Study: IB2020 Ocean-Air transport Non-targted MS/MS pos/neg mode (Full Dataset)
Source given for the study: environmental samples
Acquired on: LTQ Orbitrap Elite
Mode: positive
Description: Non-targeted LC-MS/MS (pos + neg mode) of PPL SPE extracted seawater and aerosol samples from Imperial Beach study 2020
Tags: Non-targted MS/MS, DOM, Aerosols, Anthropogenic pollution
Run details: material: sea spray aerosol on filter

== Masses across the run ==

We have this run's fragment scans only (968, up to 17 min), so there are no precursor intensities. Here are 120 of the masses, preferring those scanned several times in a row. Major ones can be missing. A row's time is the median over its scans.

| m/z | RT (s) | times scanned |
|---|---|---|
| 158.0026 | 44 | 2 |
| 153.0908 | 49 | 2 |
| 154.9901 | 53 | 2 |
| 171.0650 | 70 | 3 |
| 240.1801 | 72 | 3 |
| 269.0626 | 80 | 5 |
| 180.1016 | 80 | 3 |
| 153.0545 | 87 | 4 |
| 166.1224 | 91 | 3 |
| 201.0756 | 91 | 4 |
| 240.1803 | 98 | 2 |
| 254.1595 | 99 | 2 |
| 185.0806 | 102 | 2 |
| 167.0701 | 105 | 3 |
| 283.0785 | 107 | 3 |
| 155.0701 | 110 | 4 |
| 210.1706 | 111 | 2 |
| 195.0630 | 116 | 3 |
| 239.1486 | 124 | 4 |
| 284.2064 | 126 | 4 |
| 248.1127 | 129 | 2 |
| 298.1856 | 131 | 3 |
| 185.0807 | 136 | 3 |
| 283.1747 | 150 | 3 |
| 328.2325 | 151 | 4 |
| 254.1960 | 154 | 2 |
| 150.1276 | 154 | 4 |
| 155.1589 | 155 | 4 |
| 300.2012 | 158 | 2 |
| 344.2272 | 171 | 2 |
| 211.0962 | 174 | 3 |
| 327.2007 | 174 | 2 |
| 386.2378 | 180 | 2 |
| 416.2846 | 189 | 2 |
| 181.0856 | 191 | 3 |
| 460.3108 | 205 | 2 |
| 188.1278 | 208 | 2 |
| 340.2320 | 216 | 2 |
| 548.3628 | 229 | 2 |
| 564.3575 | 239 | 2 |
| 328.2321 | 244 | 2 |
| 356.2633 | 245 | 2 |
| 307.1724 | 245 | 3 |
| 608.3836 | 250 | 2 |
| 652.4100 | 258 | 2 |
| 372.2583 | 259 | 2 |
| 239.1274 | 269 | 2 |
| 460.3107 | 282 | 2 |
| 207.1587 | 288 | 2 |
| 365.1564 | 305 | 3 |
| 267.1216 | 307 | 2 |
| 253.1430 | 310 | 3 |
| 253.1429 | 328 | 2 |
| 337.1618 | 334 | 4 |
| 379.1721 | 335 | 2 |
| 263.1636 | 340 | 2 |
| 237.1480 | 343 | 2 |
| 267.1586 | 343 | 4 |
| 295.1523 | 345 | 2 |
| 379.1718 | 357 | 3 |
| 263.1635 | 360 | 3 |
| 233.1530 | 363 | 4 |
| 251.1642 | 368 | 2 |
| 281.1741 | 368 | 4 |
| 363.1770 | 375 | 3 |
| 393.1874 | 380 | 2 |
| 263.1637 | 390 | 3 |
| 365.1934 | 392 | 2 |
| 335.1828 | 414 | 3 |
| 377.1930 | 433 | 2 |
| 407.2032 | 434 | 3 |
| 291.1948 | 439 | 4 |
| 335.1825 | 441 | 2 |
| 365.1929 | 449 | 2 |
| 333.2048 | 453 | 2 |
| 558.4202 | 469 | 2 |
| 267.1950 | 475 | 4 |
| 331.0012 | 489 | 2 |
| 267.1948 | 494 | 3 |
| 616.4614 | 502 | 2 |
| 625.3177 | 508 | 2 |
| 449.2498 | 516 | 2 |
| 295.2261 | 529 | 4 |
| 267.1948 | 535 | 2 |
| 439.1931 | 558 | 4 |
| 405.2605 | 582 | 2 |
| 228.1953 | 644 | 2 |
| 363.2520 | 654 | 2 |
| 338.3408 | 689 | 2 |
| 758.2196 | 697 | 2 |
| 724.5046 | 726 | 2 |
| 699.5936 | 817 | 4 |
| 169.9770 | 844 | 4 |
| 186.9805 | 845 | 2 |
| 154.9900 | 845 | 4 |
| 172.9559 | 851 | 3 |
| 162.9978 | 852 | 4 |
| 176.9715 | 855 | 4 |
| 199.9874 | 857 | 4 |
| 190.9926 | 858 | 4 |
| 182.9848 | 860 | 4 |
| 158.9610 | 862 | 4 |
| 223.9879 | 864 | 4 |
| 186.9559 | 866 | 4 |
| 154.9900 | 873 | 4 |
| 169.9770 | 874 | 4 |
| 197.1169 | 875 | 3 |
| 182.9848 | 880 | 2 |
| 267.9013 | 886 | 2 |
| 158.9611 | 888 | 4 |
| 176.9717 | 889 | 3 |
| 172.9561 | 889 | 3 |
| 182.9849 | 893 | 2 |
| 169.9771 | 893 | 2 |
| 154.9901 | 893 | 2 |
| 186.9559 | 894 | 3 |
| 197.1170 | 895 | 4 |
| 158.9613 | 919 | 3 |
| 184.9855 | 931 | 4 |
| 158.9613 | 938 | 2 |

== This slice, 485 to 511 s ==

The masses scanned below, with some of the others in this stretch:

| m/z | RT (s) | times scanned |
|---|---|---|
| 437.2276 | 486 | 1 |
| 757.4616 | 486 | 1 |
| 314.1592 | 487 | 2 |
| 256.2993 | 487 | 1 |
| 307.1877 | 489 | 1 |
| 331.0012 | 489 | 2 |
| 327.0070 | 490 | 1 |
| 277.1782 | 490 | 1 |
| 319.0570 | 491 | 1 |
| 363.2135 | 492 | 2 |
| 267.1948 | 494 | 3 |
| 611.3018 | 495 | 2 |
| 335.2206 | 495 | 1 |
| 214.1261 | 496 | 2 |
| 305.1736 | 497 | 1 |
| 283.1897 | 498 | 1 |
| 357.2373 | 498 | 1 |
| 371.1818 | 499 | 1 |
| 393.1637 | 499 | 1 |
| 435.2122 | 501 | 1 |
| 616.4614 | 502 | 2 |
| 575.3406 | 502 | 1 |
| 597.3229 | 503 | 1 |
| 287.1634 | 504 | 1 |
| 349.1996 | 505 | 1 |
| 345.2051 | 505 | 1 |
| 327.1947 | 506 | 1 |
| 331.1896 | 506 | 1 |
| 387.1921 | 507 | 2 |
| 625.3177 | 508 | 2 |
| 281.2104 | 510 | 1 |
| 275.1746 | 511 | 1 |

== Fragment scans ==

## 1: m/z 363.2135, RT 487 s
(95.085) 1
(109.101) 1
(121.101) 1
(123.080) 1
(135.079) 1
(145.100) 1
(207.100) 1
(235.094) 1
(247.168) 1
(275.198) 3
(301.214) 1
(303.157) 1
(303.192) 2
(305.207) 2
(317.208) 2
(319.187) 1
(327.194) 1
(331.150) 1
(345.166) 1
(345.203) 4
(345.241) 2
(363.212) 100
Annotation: Likely formula C19H32O5 ([M+Na]+, ion C19H32NaO5+). Estimated probability 0.74.
Fragment ions: 95.085: C7H11+; 109.101: C8H13+; 121.101: C9H13+; 123.080: C8H11O+; 135.079: C9H11O+; 145.100: C11H13+; 207.100: C12H15O3+; 235.094: C11H16NaO4+ (C8H16O lost); 247.168: C16H23O2+; 301.214: C18H30NaO2+ (CH2O3 lost); 303.192: C17H28NaO3+ (C2H4O2 lost); 317.208: C18H30NaO3+ (CH2O2 lost); 319.187: C17H28NaO4+ (C2H4O lost); 345.203: C19H30NaO4+ (H2O lost); 363.212: precursor

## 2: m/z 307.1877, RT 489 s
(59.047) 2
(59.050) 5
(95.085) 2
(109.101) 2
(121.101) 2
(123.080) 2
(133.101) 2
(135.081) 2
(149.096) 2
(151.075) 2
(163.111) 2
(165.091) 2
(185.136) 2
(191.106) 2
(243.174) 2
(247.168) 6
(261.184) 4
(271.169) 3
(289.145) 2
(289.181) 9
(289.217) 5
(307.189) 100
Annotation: Low-mass fragments fit 163.111 C11H15O+, 123.080 C8H11O+, 121.101 C9H13+, 109.101 C8H13+, 95.085 C7H11+.

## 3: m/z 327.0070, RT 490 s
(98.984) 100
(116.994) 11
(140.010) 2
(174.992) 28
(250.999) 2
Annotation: Best ion formula, uncertain: C9H19Cl3O4P+. Estimated probability 0.88. Likely class: Organic phosphoric acids and derivatives.

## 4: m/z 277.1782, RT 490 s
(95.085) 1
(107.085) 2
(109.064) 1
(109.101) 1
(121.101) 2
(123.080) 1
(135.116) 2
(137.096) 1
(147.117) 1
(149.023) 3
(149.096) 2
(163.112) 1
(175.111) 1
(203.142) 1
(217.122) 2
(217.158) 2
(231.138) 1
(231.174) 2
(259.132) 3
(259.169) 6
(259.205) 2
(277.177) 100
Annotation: Best ion formula, uncertain: C17H25O3+. May be an in-source fragment. Estimated probability 0.70.
Fragment ions: 95.085: C7H11+ (C10H14O3 lost); 107.085: C8H11+ (C9H14O3 lost); 109.064: C7H9O+ (C10H16O2 lost); 109.101: C8H13+ (C9H12O3 lost); 121.101: C9H13+ (C8H12O3 lost); 123.080: C8H11O+ (C9H14O2 lost); 135.116: C10H15+ (C7H10O3 lost); 137.096: C9H13O+ (C8H12O2 lost); 147.117: C11H15+ (C6H10O3 lost); 149.023: C8H5O3+ (C9H20 lost); 149.096: C10H13O+ (C7H12O2 lost); 163.112: C11H15O+ (C6H10O2 lost); 175.111: C12H15O+ (C5H10O2 lost); 203.142: C14H19O+ (C3H6O2 lost); 217.122: C14H17O2+ (C3H8O lost); 217.158: C15H21O+ (C2H4O2 lost); 231.174: C16H23O+ (CH2O2 lost); 259.169: C17H23O2+ (H2O lost); 277.177: precursor

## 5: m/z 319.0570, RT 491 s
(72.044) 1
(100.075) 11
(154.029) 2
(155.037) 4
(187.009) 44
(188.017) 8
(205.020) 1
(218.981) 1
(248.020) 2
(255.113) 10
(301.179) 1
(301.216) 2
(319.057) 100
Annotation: Likely formula C10H20N2O2S3 ([M+Na]+, ion C10H20N2NaO2S3+). Estimated probability 0.80.
Fragment ions: 100.075: C5H10NO+; 154.029: C5H9NNaOS+ (C5H11NOS2 lost); 188.017: C5H11NNaOS2+ (C5H9NOS lost); 248.020: C7H15NNaOS3+ (C3H5NO lost); 255.113: C10H20N2NaO2S+ (S2 lost); 319.057: precursor
Possible structures for C10H20N2O2S3 [M+Na]+ (probability): CCN(CC)C(=O)SSSC(=O)N(CC)CC (in silico) 0.20; other 0.80

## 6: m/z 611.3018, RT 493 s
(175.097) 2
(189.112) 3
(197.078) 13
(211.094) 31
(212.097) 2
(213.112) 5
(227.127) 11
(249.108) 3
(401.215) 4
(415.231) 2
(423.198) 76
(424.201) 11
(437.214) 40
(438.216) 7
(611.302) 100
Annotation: Best ion formula, uncertain: C29H48NaO12+.
Fragment ions: 197.078: C8H14NaO4+; 211.094: C9H16NaO4+; 213.112: C11H17O4+; 227.127: C12H19O4+; 401.215: C20H33O8+; 423.198: C20H32NaO8+ (C9H16O4 lost); 437.214: C21H34NaO8+ (C8H14O4 lost); 611.302: precursor

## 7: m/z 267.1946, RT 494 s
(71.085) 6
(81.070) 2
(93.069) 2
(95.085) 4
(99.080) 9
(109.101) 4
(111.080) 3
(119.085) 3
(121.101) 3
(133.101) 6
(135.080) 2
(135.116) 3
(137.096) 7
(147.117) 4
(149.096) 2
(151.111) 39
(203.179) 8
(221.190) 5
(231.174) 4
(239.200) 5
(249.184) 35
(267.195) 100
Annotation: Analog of FA 18:2;O; mass difference -30.0470, -C2H6. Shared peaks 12, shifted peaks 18. Likely C16H26O3, observed as [M+H]+. Treat the relationship as a lead only.
Fragment ions: 81.070: C6H9+ (C10H18O3 lost); 93.069: C7H9+ (C9H18O3 lost); 95.085: C7H11+ (C9H16O3 lost); 99.080: C6H11O+ (C10H16O2 lost); 109.101: C8H13+ (C8H14O3 lost); 111.080: C7H11O+ (C9H16O2 lost); 119.085: C9H11+ (C7H16O3 lost); 121.101: C9H13+ (C7H14O3 lost); 133.101: C10H13+ (C6H14O3 lost); 135.080: C9H11O+ (C7H16O2 lost); 135.116: C10H15+ (C6H12O3 lost); 137.096: C9H13O+ (C7H14O2 lost); 147.117: C11H15+ (C5H12O3 lost); 149.096: C10H13O+ (C6H14O2 lost); 151.111: C10H15O+ (C6H12O2 lost); 203.179: C15H23+ (CH2O2 + H2O lost); 221.190: C15H25O+ (CH2O2 lost); 231.174: C16H23O+ (2 H2O lost); 249.184: C16H25O2+ (H2O lost); 267.195: precursor

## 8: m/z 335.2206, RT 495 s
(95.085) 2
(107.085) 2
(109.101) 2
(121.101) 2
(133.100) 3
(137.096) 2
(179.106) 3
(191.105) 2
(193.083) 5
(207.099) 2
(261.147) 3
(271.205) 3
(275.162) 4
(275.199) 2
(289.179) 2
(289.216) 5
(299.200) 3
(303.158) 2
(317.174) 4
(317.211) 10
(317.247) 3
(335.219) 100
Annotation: Likely formula C20H30O4 ([M+H]+, ion C20H31O4+). Estimated probability 0.72.
Fragment ions: 95.085: C7H11+; 107.085: C8H11+; 109.101: C8H13+; 121.101: C9H13+; 133.100: C10H13+; 137.096: C9H13O+ (C11H18O3 lost); 179.106: C11H15O2+ (C9H16O2 lost); 261.147: C16H21O3+ (C4H10O lost); 271.205: C19H27O+ (CH2O2 + H2O lost); 275.162: C17H23O3+ (C3H8O lost); 275.199: C18H27O2+ (C2H4O2 lost); 289.179: C18H25O3+ (C2H6O lost); 299.200: C20H27O2+ (2 H2O lost); 317.211: C20H29O3+ (H2O lost); 335.219: precursor

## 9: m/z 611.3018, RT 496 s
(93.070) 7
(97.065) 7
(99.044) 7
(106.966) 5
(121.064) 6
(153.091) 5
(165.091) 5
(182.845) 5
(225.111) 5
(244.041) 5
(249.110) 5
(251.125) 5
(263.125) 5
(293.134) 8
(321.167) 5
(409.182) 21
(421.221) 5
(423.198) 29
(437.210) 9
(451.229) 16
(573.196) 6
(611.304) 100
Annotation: Best ion formula, uncertain: C29H48NaO12+.
Fragment ions: 93.070: C7H9+; 97.065: C6H9O+; 99.044: C5H7O2+; 121.064: C8H9O+; 153.091: C9H13O2+; 165.091: C10H13O2+; 225.111: C12H17O4+; 249.110: C14H17O4+; 251.125: C12H20NaO4+; 293.134: C14H22NaO5+; 321.167: C16H26NaO5+; 409.182: C19H30NaO8+; 421.221: C23H33O7+; 423.198: C20H32NaO8+ (C9H16O4 lost); 451.229: C22H36NaO8+ (C7H12O4 lost); 611.304: precursor

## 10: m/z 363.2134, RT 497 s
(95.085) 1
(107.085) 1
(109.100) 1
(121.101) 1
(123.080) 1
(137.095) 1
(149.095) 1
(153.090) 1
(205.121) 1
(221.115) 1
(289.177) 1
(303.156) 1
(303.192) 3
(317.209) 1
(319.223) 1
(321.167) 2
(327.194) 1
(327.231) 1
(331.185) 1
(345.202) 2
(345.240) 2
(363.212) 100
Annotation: Likely formula C19H32O5 ([M+Na]+, ion C19H32NaO5+). Estimated probability 0.74.
Fragment ions: 95.085: C7H11+; 107.085: C8H11+; 109.100: C8H13+; 121.101: C9H13+; 123.080: C8H11O+; 137.095: C9H13O+; 149.095: C10H13O+; 153.090: C9H13O2+; 205.121: C13H17O2+; 221.115: C11H18NaO3+ (C8H14O2 lost); 289.177: C16H26NaO3+ (C3H6O2 lost); 303.156: C16H24NaO4+ (C3H8O lost); 303.192: C17H28NaO3+ (C2H4O2 lost); 319.223: C18H32NaO3+ (CO2 lost); 321.167: C16H26NaO5+ (C3H6 lost); 345.202: C19H30NaO4+ (H2O lost); 363.212: precursor

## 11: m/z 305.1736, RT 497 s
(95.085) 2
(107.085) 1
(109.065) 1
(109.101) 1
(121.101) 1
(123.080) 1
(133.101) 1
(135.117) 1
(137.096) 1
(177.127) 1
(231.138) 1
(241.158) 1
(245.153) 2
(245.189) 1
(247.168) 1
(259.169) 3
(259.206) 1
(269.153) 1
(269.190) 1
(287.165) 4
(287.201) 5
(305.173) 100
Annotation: Ion formula C18H25O4+; adduct and structure open. This scan alone may not settle the call. Estimated probability 0.97.
Fragment ions: 95.085: C7H11+; 107.085: C8H11+ (C10H14O4 lost); 109.065: C7H9O+ (C11H16O3 lost); 109.101: C8H13+ (C10H12O4 lost); 121.101: C9H13+ (C9H12O4 lost); 123.080: C8H11O+ (C10H14O3 lost); 133.101: C10H13+ (C8H12O4 lost); 135.117: C10H15+ (C8H10O4 lost); 137.096: C9H13O+ (C9H12O3 lost); 177.127: C12H17O+ (C6H8O3 lost); 231.138: C15H19O2+ (C3H6O2 lost); 241.158: C17H21O+ (CH2O2 + H2O lost); 245.153: C16H21O2+ (C2H4O2 lost); 247.168: C16H23O2+ (C2H2O2 lost); 259.169: C17H23O2+ (CH2O2 lost); 269.153: C18H21O2+ (2 H2O lost); 305.173: precursor

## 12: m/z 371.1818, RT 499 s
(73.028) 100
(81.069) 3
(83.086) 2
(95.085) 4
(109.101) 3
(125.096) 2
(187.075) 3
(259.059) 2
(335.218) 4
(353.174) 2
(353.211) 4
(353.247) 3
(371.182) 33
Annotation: Likely formula C20H28O5 ([M+Na]+, ion C20H28NaO5+). This ion alone may not settle the call. Estimated probability 0.81.
Fragment ions: 73.028: C3H5O2+; 95.085: C7H11+; 371.182: precursor

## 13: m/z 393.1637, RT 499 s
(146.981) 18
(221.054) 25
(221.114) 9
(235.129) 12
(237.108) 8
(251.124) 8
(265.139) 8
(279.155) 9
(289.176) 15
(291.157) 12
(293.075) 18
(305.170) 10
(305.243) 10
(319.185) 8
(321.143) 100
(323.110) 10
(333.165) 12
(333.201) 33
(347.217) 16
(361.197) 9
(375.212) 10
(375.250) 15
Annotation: Comes out with scan 12, and the two masses fit one molecule, C20H28O5, as [M+Na]+ there and [M+2Na-H]+ here. Without that clue: Best ion formula, uncertain: C15H31NaO8P+. Estimated probability 0.58.
Fragment ions: 146.981: C2H5NaO4P+; 221.054: C6H15NaO5P+ (C9H16O3 lost); 293.075: C9H19NaO7P+ (C6H12O lost); 321.143: C12H27NaO6P+ (C3H4O2 lost)
Possible structures for C15H31O8P [M+Na]+ (probability): 2-[bis(2-butoxyethoxy)phosphoryloxy]ethyl formate, CCCCOCCOP(=O)(OCCOC=O)OCCOCCCC 0.38; other 0.62

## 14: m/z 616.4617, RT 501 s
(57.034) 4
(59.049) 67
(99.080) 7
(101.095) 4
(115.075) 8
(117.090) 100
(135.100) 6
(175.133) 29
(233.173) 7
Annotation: Likely PPG (10), CC(O)COC(C)COC(C)COC(C)COC(C)COC(C)COC(C)COC(C)COC(C)COC(C)CO (C30H62O11, [M+NH4]+). Estimated probability 0.81. Likely class: Organooxygen compounds.
Fragment ions: 59.049: C3H7O+; 99.080: C6H11O+; 101.095: C6H13O+; 115.075: C6H11O2+; 117.090: C6H13O2+; 135.100: C6H15O3+; 175.133: C9H19O3+; 233.173: C12H25O4+
Possible structures for C30H62O11 [M+NH4]+ (probability): PPG (10), CC(O)COC(C)COC(C)COC(C)COC(C)COC(C)COC(C)COC(C)COC(C)COC(C)CO 0.81; CC(O)COC(C)COC(C)COC(C)COC(C)COCC(C)OCC(C)OCC(C)OCC(C)OCC(C)O 0.06; other 0.13

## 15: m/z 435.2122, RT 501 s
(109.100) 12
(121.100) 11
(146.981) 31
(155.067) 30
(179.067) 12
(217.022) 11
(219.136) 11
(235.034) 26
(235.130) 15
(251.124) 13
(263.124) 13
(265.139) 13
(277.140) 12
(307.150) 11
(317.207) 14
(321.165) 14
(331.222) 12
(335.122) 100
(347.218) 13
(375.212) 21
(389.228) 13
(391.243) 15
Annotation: Likely formula C18H37O8P ([M+Na]+, ion C18H37NaO8P+). Estimated probability 0.79. Likely class: Organic phosphoric acids and derivatives. This scan alone may not settle the call.
Fragment ions: 109.100: C8H13+; 121.100: C9H13+; 146.981: C2H5NaO4P+; 155.067: C6H12NaO3+; 217.022: C6H11NaO5P+; 235.034: C6H13NaO6P+; 335.122: C12H25NaO7P+ (C6H12O lost); 375.212: C15H36O8P+ (C3HNa lost)
Possible structures for C18H37O8P [M+Na]+ (probability): bis(2-butoxyethyl) 2-(4-oxobutoxy)ethyl phosphate, CCCCOCCOP(=O)(OCCOCCCC)OCCOCCCC=O 0.11; other 0.89

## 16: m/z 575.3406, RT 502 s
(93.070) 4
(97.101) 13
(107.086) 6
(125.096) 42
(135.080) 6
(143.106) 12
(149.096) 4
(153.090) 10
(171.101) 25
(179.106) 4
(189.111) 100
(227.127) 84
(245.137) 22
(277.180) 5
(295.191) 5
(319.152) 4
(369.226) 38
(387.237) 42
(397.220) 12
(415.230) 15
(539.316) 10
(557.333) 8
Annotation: Likely formula C29H50O11 ([M+H]+, ion C29H51O11+). Estimated probability 0.96.
Fragment ions: 97.101: C7H13+; 107.086: C8H11+; 125.096: C8H13O+; 135.080: C9H11O+; 143.106: C8H15O2+; 153.090: C9H13O2+; 171.101: C9H15O3+; 189.111: C9H17O4+; 227.127: C12H19O4+; 245.137: C12H21O5+; 277.180: C17H25O3+; 369.226: C20H33O6+; 387.237: C20H35O7+ (C9H16O4 lost); 397.220: C21H33O7+ (C8H18O4 lost)

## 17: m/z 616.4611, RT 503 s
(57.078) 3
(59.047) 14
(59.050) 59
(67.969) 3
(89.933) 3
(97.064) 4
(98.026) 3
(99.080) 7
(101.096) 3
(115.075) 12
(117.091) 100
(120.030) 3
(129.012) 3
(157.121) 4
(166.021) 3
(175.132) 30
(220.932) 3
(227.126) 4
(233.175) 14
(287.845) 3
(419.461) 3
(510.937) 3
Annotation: Tentatively PPG (10), CC(O)COC(C)COC(C)COC(C)COC(C)COC(C)COC(C)COC(C)COC(C)COC(C)CO (C30H62O11, [M+NH4]+). Estimated probability 0.64. Likely class: Organooxygen compounds.
Fragment ions: 59.050: C3H7O+; 97.064: C6H9O+; 99.080: C6H11O+; 115.075: C6H11O2+; 117.091: C6H13O2+; 175.132: C9H19O3+; 233.175: C12H25O4+
Possible structures for C30H62O11 [M+NH4]+ (probability): PPG (10), CC(O)COC(C)COC(C)COC(C)COC(C)COC(C)COC(C)COC(C)COC(C)COC(C)CO 0.64; CC(O)COC(C)COC(C)COC(C)COC(C)COCC(C)OCC(C)OCC(C)OCC(C)OCC(C)O 0.07; other 0.29

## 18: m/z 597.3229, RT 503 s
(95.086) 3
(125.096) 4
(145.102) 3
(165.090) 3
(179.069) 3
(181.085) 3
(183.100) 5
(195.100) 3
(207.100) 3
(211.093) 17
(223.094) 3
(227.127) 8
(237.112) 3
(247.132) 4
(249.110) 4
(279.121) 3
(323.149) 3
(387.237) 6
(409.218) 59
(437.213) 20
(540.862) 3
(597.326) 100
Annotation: Appears at about the same time as scan 16, and the two masses fit one molecule, C29H50O11, as [M+H]+ there and [M+Na]+ here. From this scan alone: Unknown.

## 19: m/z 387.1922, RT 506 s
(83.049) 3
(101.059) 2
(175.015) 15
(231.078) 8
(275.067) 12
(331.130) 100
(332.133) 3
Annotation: Best ion formula, uncertain: C21H32KO4+. This ion alone may not settle the call. Estimated probability 0.53.
Fragment ions: 175.015: C8H8KO2+; 231.078: C12H16KO2+ (C9H16O2 lost); 275.067: C13H16KO4+ (C8H16 lost); 331.130: C17H24KO4+ (C4H8 lost)

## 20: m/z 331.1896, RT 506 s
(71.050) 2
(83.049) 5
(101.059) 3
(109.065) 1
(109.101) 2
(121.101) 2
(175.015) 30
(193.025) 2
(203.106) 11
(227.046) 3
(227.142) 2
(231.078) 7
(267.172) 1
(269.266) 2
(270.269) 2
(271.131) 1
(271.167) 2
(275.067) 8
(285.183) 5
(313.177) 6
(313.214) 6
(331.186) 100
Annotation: Precursor loses CH2O2 to 285.183. Low-mass fragments fit 121.101 C9H13+, 109.101 C8H13+, 101.059 C5H9O2+, 83.049 C5H7O+.

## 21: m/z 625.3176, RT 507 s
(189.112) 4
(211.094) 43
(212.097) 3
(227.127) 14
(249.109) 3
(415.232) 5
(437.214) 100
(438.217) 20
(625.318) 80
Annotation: Best ion formula, uncertain: C30H50NaO12+.
Fragment ions: 189.112: C9H17O4+; 211.094: C9H16NaO4+; 227.127: C12H19O4+; 415.232: C21H35O8+; 437.214: C21H34NaO8+ (C9H16O4 lost); 625.318: precursor

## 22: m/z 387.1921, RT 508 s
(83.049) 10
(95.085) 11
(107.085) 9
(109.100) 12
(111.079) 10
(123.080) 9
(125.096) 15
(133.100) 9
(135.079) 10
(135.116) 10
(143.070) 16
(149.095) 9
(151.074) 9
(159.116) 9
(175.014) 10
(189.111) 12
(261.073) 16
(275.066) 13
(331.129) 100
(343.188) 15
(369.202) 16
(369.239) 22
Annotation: Precursor loses C4H8 to 331.129. Low-mass fragments fit 159.116 C12H15+, 149.095 C10H13O+, 143.070 C7H11O3+, 125.096 C8H13O+, 123.080 C8H11O+, 107.085 C8H11+, 95.085 C7H11+, 83.049 C5H7O+.

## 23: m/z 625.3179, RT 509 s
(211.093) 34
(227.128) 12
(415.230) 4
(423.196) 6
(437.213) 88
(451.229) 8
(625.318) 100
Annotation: Best ion formula, uncertain: C30H50NaO12+.
Fragment ions: 211.093: C9H16NaO4+; 227.128: C12H19O4+; 415.230: C19H36NaO8+; 437.213: C21H34NaO8+ (C9H16O4 lost); 451.229: C22H36NaO8+ (C8H14O4 lost); 625.318: precursor

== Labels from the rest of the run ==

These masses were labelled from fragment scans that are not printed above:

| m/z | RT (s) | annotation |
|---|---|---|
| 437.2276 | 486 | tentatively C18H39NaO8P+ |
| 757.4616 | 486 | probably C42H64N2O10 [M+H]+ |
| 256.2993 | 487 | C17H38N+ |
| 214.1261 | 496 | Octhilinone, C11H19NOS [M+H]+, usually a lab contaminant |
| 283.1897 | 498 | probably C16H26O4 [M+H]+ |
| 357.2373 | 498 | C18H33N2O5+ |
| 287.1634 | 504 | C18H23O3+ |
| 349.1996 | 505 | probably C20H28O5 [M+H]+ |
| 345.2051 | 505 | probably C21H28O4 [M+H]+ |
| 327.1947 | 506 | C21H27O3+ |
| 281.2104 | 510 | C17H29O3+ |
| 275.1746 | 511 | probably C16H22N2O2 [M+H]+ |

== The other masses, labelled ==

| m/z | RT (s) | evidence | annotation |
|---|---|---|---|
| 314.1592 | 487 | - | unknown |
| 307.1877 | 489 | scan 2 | unknown |
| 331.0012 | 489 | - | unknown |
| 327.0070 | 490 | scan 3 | tentatively C9H19Cl3O4P+ |
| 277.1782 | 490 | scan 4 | tentatively C17H25O3+ |
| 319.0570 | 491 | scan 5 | probably C10H20N2O2S3 [M+Na]+ |
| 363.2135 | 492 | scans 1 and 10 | probably C19H32O5 [M+Na]+ |
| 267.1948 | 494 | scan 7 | probably C16H26O3 [M+H]+ |
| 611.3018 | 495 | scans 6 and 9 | tentatively C29H48NaO12+ |
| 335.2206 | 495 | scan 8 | probably C20H30O4 [M+H]+ |
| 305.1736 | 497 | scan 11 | probably C18H25O4+ |
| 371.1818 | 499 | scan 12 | probably C20H28O5 [M+Na]+ |
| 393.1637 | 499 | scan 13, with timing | tentatively C15H31NaO8P+, though it may just be [M+2Na-H]+ of the molecule that gives 371.1818 (C20H28O5) |
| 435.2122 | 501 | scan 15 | probably C18H37O8P [M+Na]+ |
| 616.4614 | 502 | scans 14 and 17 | likely PPG (10), C30H62O11 [M+NH4]+, usually a lab contaminant |
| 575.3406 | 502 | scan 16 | probably C29H50O11 [M+H]+ |
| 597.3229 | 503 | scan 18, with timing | probably [M+Na]+ of the molecule that gives 575.3406 (C29H50O11) |
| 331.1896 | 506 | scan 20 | unknown |
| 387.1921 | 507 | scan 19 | tentatively C21H32KO4+ |
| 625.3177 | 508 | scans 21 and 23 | tentatively C30H50NaO12+ |

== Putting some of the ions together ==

- At 502 s, 2 masses probably come from one molecule, C29H50O11: 575.3406 [M+H]+ and 597.3229 [M+Na]+.